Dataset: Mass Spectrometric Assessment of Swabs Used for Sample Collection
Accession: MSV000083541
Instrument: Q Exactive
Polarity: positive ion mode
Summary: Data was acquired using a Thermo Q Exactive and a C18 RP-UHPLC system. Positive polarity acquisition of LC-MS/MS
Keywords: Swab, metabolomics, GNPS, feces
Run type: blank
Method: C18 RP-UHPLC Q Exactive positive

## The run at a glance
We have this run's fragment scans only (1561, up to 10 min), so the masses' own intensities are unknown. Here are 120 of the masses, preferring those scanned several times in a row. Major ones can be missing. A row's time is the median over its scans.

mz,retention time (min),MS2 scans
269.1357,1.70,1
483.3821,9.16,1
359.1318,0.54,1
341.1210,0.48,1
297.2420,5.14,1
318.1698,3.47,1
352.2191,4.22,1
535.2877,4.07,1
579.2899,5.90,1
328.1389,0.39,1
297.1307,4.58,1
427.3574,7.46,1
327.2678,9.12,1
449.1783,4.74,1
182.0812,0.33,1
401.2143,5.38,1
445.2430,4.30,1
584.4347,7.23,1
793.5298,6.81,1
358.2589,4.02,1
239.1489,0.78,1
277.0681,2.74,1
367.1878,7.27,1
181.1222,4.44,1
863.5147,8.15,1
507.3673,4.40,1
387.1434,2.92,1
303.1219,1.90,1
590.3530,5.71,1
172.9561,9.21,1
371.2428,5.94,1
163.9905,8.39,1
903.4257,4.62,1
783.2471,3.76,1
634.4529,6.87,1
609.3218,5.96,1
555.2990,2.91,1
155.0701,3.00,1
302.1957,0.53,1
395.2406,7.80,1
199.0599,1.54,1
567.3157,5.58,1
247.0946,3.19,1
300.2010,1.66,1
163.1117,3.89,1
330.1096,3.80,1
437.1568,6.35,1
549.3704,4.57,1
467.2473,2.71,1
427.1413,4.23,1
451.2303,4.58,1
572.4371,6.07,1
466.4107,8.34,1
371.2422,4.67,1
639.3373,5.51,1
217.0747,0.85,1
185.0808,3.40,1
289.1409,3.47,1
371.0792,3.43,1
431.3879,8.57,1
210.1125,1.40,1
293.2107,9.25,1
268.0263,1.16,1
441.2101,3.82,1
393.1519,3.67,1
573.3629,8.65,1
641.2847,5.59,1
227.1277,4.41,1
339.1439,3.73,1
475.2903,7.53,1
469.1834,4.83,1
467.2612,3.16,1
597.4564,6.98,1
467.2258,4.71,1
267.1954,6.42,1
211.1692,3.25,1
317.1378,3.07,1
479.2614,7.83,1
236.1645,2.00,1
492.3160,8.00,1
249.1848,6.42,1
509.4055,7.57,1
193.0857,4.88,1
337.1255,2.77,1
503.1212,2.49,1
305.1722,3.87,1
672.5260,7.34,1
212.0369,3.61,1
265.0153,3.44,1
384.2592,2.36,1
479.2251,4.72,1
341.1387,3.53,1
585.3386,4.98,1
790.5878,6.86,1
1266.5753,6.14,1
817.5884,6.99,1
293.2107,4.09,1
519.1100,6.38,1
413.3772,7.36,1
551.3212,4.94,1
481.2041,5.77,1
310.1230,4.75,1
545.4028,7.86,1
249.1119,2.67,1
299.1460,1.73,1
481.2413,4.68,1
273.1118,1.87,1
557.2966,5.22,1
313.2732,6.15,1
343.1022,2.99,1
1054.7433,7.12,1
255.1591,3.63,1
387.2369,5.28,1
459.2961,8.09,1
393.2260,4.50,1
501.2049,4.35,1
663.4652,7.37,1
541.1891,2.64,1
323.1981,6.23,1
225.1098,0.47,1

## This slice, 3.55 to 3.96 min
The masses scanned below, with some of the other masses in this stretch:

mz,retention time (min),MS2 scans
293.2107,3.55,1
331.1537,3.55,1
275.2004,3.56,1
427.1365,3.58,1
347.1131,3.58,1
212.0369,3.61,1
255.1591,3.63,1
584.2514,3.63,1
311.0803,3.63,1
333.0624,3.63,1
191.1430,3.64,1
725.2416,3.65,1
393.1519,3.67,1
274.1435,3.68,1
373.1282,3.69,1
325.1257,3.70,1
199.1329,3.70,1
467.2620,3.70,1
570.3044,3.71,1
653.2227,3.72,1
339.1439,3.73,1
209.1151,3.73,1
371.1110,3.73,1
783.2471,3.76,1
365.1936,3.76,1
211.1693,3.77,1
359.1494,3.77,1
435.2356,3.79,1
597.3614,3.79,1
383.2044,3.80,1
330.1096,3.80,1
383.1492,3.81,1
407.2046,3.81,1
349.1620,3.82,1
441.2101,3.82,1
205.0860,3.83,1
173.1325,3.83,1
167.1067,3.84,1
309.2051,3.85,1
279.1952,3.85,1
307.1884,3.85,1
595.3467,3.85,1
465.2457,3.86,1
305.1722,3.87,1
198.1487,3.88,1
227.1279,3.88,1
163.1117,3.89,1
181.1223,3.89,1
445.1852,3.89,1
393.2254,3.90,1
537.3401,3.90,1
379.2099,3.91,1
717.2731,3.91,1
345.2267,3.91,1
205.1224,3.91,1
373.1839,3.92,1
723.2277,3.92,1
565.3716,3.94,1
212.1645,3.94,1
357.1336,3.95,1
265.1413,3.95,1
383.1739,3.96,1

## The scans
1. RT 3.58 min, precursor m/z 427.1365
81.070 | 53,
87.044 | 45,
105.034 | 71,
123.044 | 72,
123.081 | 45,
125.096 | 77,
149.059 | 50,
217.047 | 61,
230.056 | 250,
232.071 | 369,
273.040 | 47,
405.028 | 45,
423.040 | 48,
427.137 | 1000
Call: Tentative composition C21H24NaO8+.
Annotated peaks:
- 81.070: C6H9+
- 87.044: C4H7O2+
- 105.034: C7H5O+
- 123.044: C7H7O2+
- 123.081: C8H11O+
- 125.096: C8H13O+
- 149.059: C9H9O2+
- 217.047: C10H10NaO4+
- 230.056: C11H11NaO4+•
- 232.071: C11H13NaO4+•
- 273.040: C14H9O6+
- 427.137: C21H24NaO8+ (precursor)
Structure candidates for C21H24O8 [M+Na]+, most likely first:
- armaosigenin, COc1cc(C(O)C(CO)Oc2c(OC)cc(C=CC=O)cc2OC)ccc1O: 0.05
- COc1cc(C(=O)C(CO)Oc2c(OC)cc(C=CCO)cc2OC)ccc1O: 0.05
- COc1cc(C(O)C(CO)Oc2c(OC)cc(C#CCO)cc2OC)ccc1O (in silico): 0.04
- COC(=O)C=Cc1ccc(OC(CO)C(O)c2ccc(O)c(OC)c2)c(OC)c1: 0.03
- other: 0.83

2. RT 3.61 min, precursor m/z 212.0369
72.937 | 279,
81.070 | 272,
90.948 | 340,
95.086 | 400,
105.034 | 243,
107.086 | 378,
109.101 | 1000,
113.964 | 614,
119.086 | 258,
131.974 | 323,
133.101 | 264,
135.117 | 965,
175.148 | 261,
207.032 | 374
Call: Likely iron adduct ion: FeC8H14NO2+.

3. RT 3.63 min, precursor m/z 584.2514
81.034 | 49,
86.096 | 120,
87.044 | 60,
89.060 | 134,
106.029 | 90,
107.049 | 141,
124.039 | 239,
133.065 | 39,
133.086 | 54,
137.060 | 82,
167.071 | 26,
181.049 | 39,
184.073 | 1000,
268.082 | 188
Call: By mass alone: 133.086 C6H13O3+, 124.039 C6H6NO2+, 89.060 C4H9O2+, 87.044 C4H7O2+, 86.096 C5H12N+.

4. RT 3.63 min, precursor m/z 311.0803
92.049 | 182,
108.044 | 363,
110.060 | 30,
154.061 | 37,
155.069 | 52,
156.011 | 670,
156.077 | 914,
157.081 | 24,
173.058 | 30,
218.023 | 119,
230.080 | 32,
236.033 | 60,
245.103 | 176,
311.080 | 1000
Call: [M+H]+ of Sulfadimethoxine (C12H14N4O4S); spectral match. COc1cc(NS(=O)(=O)c2ccc(N)cc2)nc(OC)n1 Alternative with the same formula: Sulfadoxine (COc1ncnc(NS(=O)(=O)c2ccc(N)cc2)c1OC).
Annotated peaks:
- 92.049: C6H6N+
- 108.044: C6H6NO+
- 110.060: C6H8NO+
- 154.061: C6H8N3O2+
- 156.011: C6H6NO2S+
- 156.077: C6H10N3O2+
- 218.023: C6H8N3O4S+ (loss of C6H7N)
- 245.103: C12H13N4O2+ (loss of H2O2S)
- 311.080: C12H15N4O4S+ (precursor)

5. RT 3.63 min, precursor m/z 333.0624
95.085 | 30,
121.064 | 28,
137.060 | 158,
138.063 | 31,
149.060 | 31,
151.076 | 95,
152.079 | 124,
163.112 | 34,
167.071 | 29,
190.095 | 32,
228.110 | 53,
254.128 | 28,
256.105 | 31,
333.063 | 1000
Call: Appears at about the same time as scan 4, and together they fit one molecule, C12H14N4O4S, as [M+H]+ there and [M+Na]+ here. Likely Sulfadimethoxine, COc1cc(NS(=O)(=O)c2ccc(N)cc2)nc(OC)n1 (C12H14N4O4S, [M+Na]+). Class: Benzene and substituted derivatives. This ion alone may not settle the call.
Annotated peaks:
- 95.085: C7H11+
- 121.064: C8H9O+
- 137.060: C8H9O2+
- 149.060: C9H9O2+
- 151.076: C9H11O2+
- 167.071: C9H11O3+
- 333.063: C12H14N4NaO4S+ (precursor)

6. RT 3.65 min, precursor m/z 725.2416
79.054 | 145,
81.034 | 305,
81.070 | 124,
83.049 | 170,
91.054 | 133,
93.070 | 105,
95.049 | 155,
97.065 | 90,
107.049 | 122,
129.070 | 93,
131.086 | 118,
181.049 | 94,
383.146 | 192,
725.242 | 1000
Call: By mass alone: 131.086 C10H11+, 129.070 C10H9+, 107.049 C7H7O+, 97.065 C6H9O+, 95.049 C6H7O+, 93.070 C7H9+, 91.054 C7H7+, 83.049 C5H7O+, 81.070 C6H9+, 81.034 C5H5O+, 79.054 C6H7+. Formula candidates: C30H46O18P+, score 0.37; C35H42NaO15+, score 0.10.

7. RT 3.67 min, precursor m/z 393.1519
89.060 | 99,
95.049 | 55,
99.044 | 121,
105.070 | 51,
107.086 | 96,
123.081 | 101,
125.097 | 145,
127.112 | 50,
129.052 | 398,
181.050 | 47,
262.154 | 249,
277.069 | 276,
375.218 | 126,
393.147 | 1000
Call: Ion C18H26NaO8+, likely [M+Na]+ of C18H26O8; structure open.
Annotated peaks:
- 89.060: C4H9O2+
- 95.049: C6H7O+
- 99.044: C5H7O2+
- 105.070: C8H9+
- 107.086: C8H11+
- 123.081: C8H11O+
- 125.097: C8H13O+
- 127.112: C8H15O+
- 129.052: C4H10NaO3+
- 181.050: C9H9O4+
- 277.069: C12H14NaO6+

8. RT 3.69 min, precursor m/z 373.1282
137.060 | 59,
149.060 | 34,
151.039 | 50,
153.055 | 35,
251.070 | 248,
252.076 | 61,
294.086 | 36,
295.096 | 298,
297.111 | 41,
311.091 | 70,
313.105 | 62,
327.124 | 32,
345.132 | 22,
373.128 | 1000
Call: Ion C20H21O7+, likely [M+H]+ of C20H20O7; structure open.
Annotated peaks:
- 137.060: C8H9O2+
- 149.060: C9H9O2+
- 151.039: C8H7O3+
- 153.055: C8H9O3+
- 251.070: C16H11O3+
- 295.096: C18H15O4+ (loss of C2H6O3)
- 311.091: C18H15O5+ (loss of C2H6O2)
- 327.124: C19H19O5+ (loss of CH2O2)
- 345.132: C19H21O6+ (loss of CO)
- 373.128: C20H21O7+ (precursor)

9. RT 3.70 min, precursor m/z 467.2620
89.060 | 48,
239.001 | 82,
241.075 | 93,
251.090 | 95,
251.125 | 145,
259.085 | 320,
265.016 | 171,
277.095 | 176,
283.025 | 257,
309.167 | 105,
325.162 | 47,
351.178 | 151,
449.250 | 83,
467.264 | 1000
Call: Tentative composition C23H40NaO8+. This scan alone may not settle the call.

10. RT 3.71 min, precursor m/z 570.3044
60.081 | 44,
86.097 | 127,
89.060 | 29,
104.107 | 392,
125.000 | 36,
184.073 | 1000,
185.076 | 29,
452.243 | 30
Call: By mass alone: 104.107 C5H14NO+, 86.097 C5H12N+.

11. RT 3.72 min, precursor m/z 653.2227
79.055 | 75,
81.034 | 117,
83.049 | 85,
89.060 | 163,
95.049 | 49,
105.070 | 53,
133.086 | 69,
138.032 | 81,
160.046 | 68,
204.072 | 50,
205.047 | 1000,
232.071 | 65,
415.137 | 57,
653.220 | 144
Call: By mass alone: 133.086 C6H13O3+, 105.070 C8H9+, 89.060 C4H9O2+, 83.049 C5H7O+, 81.034 C5H5O+, 79.055 C6H7+.

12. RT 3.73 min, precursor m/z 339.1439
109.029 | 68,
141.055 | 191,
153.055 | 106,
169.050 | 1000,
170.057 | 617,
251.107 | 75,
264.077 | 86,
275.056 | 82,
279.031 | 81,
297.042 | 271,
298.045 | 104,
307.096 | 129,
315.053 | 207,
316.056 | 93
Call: Ion C17H23O7+, likely [M+H]+ of C17H22O7; structure open.
Annotated peaks:
- 109.029: C6H5O2+
- 141.055: C7H9O3+
- 153.055: C8H9O3+
- 169.050: C8H9O4+
- 170.057: C8H10O4+•

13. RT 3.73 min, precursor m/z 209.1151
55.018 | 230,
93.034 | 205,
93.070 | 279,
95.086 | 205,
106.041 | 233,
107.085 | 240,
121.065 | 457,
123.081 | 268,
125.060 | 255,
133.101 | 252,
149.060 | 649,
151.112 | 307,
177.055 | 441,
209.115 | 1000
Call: Tentative composition C10H18NaO3+. This ion alone may not settle the call.
Annotated peaks:
- 55.018: C3H3O+
- 93.034: C6H5O+
- 93.070: C7H9+
- 95.086: C7H11+
- 107.085: C8H11+
- 121.065: C8H9O+
- 123.081: C8H11O+
- 125.060: C7H9O2+
- 133.101: C10H13+
- 151.112: C10H15O+
- 209.115: C10H18NaO3+ (precursor)

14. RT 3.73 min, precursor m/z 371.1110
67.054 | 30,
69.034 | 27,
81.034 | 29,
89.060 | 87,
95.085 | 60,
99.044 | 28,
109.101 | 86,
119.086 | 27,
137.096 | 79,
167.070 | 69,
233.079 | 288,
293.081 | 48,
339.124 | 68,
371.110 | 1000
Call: Ion C18H20NaO7+, likely [M+Na]+ of C18H20O7; structure open. This scan alone may not settle the call.
Annotated peaks:
- 67.054: C5H7+
- 69.034: C4H5O+
- 81.034: C5H5O+
- 89.060: C4H9O2+
- 95.085: C7H11+
- 99.044: C5H7O2+
- 109.101: C8H13+
- 119.086: C9H11+
- 137.096: C9H13O+
- 167.070: C9H11O3+
- 233.079: C11H14NaO4+
- 293.081: C18H13O4+
- 371.110: C18H20NaO7+ (precursor)

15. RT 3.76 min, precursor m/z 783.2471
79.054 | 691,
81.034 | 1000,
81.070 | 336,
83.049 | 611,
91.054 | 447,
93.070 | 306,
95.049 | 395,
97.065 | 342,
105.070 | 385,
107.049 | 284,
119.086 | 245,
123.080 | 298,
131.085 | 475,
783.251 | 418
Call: By mass alone: 131.085 C10H11+, 123.080 C8H11O+, 119.086 C9H11+, 105.070 C8H9+, 97.065 C6H9O+, 95.049 C6H7O+, 93.070 C7H9+, 91.054 C7H7+, 83.049 C5H7O+, 81.070 C6H9+, 81.034 C5H5O+, 79.054 C6H7+.

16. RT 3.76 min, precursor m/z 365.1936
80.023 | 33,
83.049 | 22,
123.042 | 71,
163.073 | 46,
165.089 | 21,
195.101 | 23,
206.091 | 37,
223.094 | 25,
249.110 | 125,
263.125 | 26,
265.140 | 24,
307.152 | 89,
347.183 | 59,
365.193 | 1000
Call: Tentative composition C18H30NaO6+. This ion alone may not settle the call.
Annotated peaks:
- 83.049: C5H7O+
- 123.042: C5H8NaO2+
- 163.073: C8H12NaO2+
- 165.089: C8H14NaO2+
- 195.101: C11H15O3+
- 223.094: C10H16NaO4+
- 249.110: C12H18NaO4+
- 263.125: C13H20NaO4+
- 265.140: C13H22NaO4+
- 307.152: C15H24NaO5+ (loss of C3H6O)
- 347.183: C18H28NaO5+ (loss of H2O)
- 365.193: C18H30NaO6+ (precursor)

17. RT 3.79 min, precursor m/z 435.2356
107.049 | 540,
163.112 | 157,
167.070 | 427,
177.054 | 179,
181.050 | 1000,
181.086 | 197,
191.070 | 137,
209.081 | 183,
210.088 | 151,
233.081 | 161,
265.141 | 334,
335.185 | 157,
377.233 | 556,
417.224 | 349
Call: By mass alone: 163.112 C11H15O+, 107.049 C7H7O+.

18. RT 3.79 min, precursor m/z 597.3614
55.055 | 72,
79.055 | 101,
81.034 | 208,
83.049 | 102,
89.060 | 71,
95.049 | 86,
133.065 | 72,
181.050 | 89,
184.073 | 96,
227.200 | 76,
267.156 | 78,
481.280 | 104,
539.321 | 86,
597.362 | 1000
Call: By mass alone: 95.049 C6H7O+, 89.060 C4H9O2+, 83.049 C5H7O+, 81.034 C5H5O+, 79.055 C6H7+, 55.055 C4H7+.

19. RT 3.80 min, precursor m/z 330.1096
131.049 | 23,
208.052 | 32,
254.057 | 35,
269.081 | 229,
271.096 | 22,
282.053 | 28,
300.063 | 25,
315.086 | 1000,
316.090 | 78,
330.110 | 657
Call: Likely metal adduct ion.

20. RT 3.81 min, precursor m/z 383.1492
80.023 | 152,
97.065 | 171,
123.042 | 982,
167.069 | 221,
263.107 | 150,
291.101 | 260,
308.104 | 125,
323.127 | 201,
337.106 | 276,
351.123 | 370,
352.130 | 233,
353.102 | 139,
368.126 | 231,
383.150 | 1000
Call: Tentative composition C22H23O6+.
Annotated peaks:
- 97.065: C6H9O+
- 263.107: C18H15O2+
- 291.101: C19H15O3+ (loss of C3H8O3)
- 308.104: C19H16O4+•
- 323.127: C20H19O4+ (loss of C2H4O2)
- 337.106: C20H17O5+ (loss of C2H6O)
- 351.123: C21H19O5+ (loss of CH4O)
- 352.130: C21H20O5+•
- 353.102: C20H17O6+ (loss of C2H6)
- 368.126: C21H20O6+•
- 383.150: C22H23O6+ (precursor)

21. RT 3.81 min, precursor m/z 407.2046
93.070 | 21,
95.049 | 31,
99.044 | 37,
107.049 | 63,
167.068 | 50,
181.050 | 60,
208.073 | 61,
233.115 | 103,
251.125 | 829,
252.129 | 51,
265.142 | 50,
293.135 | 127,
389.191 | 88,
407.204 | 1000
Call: Tentative composition C20H32NaO7+.
Annotated peaks:
- 99.044: C5H7O2+
- 107.049: C7H7O+
- 167.068: C7H12NaO3+
- 181.050: C9H9O4+
- 233.115: C12H18NaO3+
- 251.125: C12H20NaO4+
- 265.142: C13H22NaO4+
- 293.135: C14H22NaO5+
- 407.204: C20H32NaO7+ (precursor)

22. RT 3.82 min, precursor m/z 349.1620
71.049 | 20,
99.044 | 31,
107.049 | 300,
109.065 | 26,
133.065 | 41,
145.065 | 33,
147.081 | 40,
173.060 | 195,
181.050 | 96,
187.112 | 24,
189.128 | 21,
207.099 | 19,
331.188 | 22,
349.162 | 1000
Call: Tentative composition C17H26NaO6+. This ion alone may not settle the call.
Annotated peaks:
- 71.049: C4H7O+
- 99.044: C5H7O2+
- 107.049: C7H7O+
- 109.065: C7H9O+
- 133.065: C9H9O+
- 145.065: C10H9O+
- 147.081: C10H11O+
- 173.060: C11H9O2+
- 181.050: C9H9O4+
- 187.112: C13H15O+
- 189.128: C13H17O+
- 207.099: C10H16NaO3+
- 349.162: C17H26NaO6+ (precursor)

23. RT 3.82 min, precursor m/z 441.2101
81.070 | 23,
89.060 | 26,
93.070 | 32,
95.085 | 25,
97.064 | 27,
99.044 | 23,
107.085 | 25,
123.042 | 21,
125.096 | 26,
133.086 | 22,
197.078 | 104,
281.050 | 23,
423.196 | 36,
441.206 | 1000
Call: By mass alone: 107.085 C8H11+, 95.085 C7H11+, 93.070 C7H9+, 89.060 C4H9O2+, 81.070 C6H9+.

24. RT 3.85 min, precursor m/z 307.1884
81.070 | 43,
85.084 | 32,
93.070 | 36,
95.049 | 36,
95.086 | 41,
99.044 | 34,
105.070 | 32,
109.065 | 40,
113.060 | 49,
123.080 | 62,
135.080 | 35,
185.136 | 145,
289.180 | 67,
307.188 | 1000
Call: By mass alone: 135.080 C9H11O+, 123.080 C8H11O+, 113.060 C6H9O2+, 109.065 C7H9O+, 105.070 C8H9+, 99.044 C5H7O2+, 95.086 C7H11+, 95.049 C6H7O+, 93.070 C7H9+, 81.070 C6H9+.

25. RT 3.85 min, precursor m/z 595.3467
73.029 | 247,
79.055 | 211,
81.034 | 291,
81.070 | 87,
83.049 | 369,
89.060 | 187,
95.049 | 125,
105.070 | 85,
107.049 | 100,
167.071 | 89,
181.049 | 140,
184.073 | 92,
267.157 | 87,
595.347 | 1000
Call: Tentative composition C32H51O10+.
Annotated peaks:
- 73.029: C3H5O2+
- 79.055: C6H7+
- 81.034: C5H5O+
- 81.070: C6H9+
- 83.049: C5H7O+
- 89.060: C4H9O2+
- 95.049: C6H7O+
- 105.070: C8H9+
- 107.049: C7H7O+
- 167.071: C9H11O3+
- 181.049: C9H9O4+
- 595.347: C32H51O10+ (precursor)
Structure candidates for C32H50O10 [M+H]+, most likely first:
- Irijimaside B, C=CCCC=CC=CC1CC(C)=CC(OC)CC2CC(OC3OC(C)C(O)C(OC)C3OC)CC(O)(O2)C(C)C(=O)O1: 0.14
- Irijimaside C, C=CCCC=CC=CC1CC(C)=CC(OC)CC2OC(O)(CC(=O)O1)CC(OC1OC(C)C(O)C(OC)C1OC)C2C: 0.07
- other: 0.79

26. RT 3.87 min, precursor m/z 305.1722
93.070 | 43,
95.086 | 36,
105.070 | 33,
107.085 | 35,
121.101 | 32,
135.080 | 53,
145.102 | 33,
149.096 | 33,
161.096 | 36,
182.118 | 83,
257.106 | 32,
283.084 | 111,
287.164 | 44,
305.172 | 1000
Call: By mass alone: 121.101 C9H13+, 107.085 C8H11+, 105.070 C8H9+, 95.086 C7H11+, 93.070 C7H9+.

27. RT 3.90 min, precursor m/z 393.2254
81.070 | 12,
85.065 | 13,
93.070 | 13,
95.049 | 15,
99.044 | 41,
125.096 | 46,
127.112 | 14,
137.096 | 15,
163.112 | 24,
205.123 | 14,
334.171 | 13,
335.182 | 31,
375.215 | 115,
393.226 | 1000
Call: Ion C20H34NaO6+, likely [M+Na]+ of C20H34O6; structure open. This scan alone may not settle the call.
Annotated peaks:
- 81.070: C6H9+
- 85.065: C5H9O+
- 93.070: C7H9+
- 95.049: C6H7O+
- 99.044: C5H7O2+
- 125.096: C8H13O+
- 127.112: C8H15O+
- 137.096: C9H13O+
- 163.112: C11H15O+
- 205.123: C13H17O2+
- 335.182: C17H28NaO5+ (loss of C3H6O)
- 375.215: C20H32NaO5+ (loss of H2O)
- 393.226: C20H34NaO6+ (precursor)

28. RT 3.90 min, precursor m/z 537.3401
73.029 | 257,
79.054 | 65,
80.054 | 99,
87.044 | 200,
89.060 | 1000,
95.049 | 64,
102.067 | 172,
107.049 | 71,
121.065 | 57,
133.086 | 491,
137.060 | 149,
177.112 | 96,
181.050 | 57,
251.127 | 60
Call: Tentative composition C30H49O8+. This scan alone may not settle the call.
Annotated peaks:
- 73.029: C3H5O2+
- 79.054: C6H7+
- 87.044: C4H7O2+
- 95.049: C6H7O+
- 107.049: C7H7O+
- 121.065: C8H9O+
- 137.060: C8H9O2+
- 181.050: C9H9O4+
- 251.127: C14H19O4+
Structure candidates for C30H48O8 [M+H]+, most likely first:
- Pladienolide B, CCC(O)C(C)C1OC1CC(C)C=CC=C(C)C1OC(=O)CC(O)CCC(C)(O)C(OC(C)=O)C=CC1C: 0.06
- CC(=O)OC1C=CC(C)C(C(C)=CC=CC(C)CC=CC(C)C(O)C(C)O)OC(=O)CC(O)CCC1(C)O: 0.05
- CCC(O)C(C)C(=O)OCC(C)C=CC=C(C)C1OC(=O)CC(C)CCC(C)(O)C(OC(C)=O)C=CC1C: 0.04
- other: 0.85

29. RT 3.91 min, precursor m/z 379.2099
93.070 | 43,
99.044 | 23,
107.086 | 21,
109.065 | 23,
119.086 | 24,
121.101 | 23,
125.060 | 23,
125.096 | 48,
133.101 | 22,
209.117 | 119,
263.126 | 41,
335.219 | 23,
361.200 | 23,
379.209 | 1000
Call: Tentative composition C19H32NaO6+. This ion alone may not settle the call.
Annotated peaks:
- 93.070: C7H9+
- 99.044: C5H7O2+
- 107.086: C8H11+
- 109.065: C7H9O+
- 119.086: C9H11+
- 121.101: C9H13+
- 125.060: C7H9O2+
- 125.096: C8H13O+
- 133.101: C10H13+
- 209.117: C12H17O3+
- 263.126: C13H20NaO4+
- 335.219: C18H32NaO4+ (loss of CO2)
- 361.200: C19H30NaO5+ (loss of H2O)
- 379.209: C19H32NaO6+ (precursor)

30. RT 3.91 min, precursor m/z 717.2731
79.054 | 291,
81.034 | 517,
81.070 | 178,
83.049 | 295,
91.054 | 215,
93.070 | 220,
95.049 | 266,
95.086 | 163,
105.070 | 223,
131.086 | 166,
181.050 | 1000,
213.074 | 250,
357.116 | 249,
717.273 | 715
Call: By mass alone: 131.086 C10H11+, 105.070 C8H9+, 95.086 C7H11+, 95.049 C6H7O+, 93.070 C7H9+, 91.054 C7H7+, 83.049 C5H7O+, 81.070 C6H9+, 81.034 C5H5O+, 79.054 C6H7+. Formula candidates: C34H46NaO15+, score 0.24.

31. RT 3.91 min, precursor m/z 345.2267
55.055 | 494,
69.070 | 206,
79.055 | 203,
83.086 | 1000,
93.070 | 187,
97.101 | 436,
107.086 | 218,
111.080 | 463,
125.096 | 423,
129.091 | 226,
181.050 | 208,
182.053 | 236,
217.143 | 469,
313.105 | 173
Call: Tentative composition C18H33O6+.
Annotated peaks:
- 55.055: C4H7+
- 69.070: C5H9+
- 79.055: C6H7+
- 83.086: C6H11+
- 93.070: C7H9+
- 97.101: C7H13+
- 107.086: C8H11+
- 111.080: C7H11O+
- 125.096: C8H13O+
- 129.091: C7H13O2+
- 181.050: C9H9O4+
- 217.143: C11H21O4+

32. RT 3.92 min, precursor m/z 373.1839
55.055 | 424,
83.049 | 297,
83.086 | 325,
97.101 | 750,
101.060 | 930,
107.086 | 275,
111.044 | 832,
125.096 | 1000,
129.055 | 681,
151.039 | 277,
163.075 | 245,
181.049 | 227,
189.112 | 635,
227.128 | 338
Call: By mass alone: 129.055 C6H9O3+, 125.096 C8H13O+, 111.044 C6H7O2+, 107.086 C8H11+, 101.060 C5H9O2+, 97.101 C7H13+, 83.086 C6H11+, 83.049 C5H7O+, 55.055 C4H7+. Formula candidates: C18H29O8+, score 0.33.

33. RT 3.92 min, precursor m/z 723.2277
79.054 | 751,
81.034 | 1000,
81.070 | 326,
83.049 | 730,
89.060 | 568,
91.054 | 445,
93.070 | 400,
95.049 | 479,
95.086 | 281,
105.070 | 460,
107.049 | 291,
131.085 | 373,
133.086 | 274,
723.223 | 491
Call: Formula candidates: C37H39O15+, score 0.61; C25H43N2O22+, score 0.13. If right, neutral C37H38O15, [M+H]+. Assuming C37H39O15+: fragment formulas: 133.086 C6H13O3+, 131.085 C10H11+, 107.049 C7H7O+, 105.070 C8H9+, 95.086 C7H11+, 95.049 C6H7O+, 93.070 C7H9+, 91.054 C7H7+, 89.060 C4H9O2+, 83.049 C5H7O+, 81.070 C6H9+, 81.034 C5H5O+, 79.054 C6H7+.

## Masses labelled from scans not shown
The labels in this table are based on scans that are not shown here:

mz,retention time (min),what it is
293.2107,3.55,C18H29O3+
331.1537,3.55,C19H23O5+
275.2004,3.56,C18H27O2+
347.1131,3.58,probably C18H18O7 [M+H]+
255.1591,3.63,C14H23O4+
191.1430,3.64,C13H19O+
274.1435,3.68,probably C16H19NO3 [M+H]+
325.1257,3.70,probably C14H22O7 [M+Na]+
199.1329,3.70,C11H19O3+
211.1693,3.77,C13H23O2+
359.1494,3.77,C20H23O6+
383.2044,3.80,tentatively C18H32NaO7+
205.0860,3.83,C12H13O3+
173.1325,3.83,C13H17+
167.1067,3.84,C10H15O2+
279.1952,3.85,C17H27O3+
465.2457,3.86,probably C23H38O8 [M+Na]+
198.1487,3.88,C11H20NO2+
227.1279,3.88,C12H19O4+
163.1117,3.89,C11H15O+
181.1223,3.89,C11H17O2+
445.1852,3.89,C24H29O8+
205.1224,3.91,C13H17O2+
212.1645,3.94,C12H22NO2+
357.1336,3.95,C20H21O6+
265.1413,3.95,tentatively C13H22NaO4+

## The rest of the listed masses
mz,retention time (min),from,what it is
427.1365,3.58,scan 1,tentatively C21H24NaO8+
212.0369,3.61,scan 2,probably an iron adduct ion
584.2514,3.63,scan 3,unknown
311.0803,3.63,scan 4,"putatively Sulfadimethoxine or an isomer, C12H14N4O4S [M+H]+, often an added standard"
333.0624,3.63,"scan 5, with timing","probably [M+Na]+ of the molecule that gives 311.0803 (putatively Sulfadimethoxine or an isomer), often an added standard"
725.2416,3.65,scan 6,unknown
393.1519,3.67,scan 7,probably C18H26O8 [M+Na]+
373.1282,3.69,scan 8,probably C20H20O7 [M+H]+
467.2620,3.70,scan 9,tentatively C23H40NaO8+
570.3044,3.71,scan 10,unknown
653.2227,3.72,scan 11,unknown
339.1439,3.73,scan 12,probably C17H22O7 [M+H]+
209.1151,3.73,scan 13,tentatively C10H18NaO3+
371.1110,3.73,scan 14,probably C18H20O7 [M+Na]+
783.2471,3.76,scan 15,unknown
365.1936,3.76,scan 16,tentatively C18H30NaO6+
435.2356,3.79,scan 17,unknown
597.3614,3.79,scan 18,unknown
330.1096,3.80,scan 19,probably a metal adduct ion
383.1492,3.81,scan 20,tentatively C22H23O6+
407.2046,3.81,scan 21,tentatively C20H32NaO7+
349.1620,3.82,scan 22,tentatively C17H26NaO6+
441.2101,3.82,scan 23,unknown
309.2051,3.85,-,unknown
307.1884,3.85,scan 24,unknown
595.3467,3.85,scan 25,tentatively C32H51O10+
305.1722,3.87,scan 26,unknown
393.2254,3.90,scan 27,probably C20H34O6 [M+Na]+
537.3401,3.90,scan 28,tentatively C30H49O8+
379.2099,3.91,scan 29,tentatively C19H32NaO6+
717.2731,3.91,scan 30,unknown
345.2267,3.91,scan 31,tentatively C18H33O6+
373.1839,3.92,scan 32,unknown
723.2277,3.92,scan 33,unknown
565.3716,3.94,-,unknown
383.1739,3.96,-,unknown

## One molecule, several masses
- At 3.63 min, 2 masses probably come from one molecule, putatively Sulfadimethoxine or an isomer (C12H14N4O4S), often an added standard: 311.0803 [M+H]+ and 333.0624 [M+Na]+.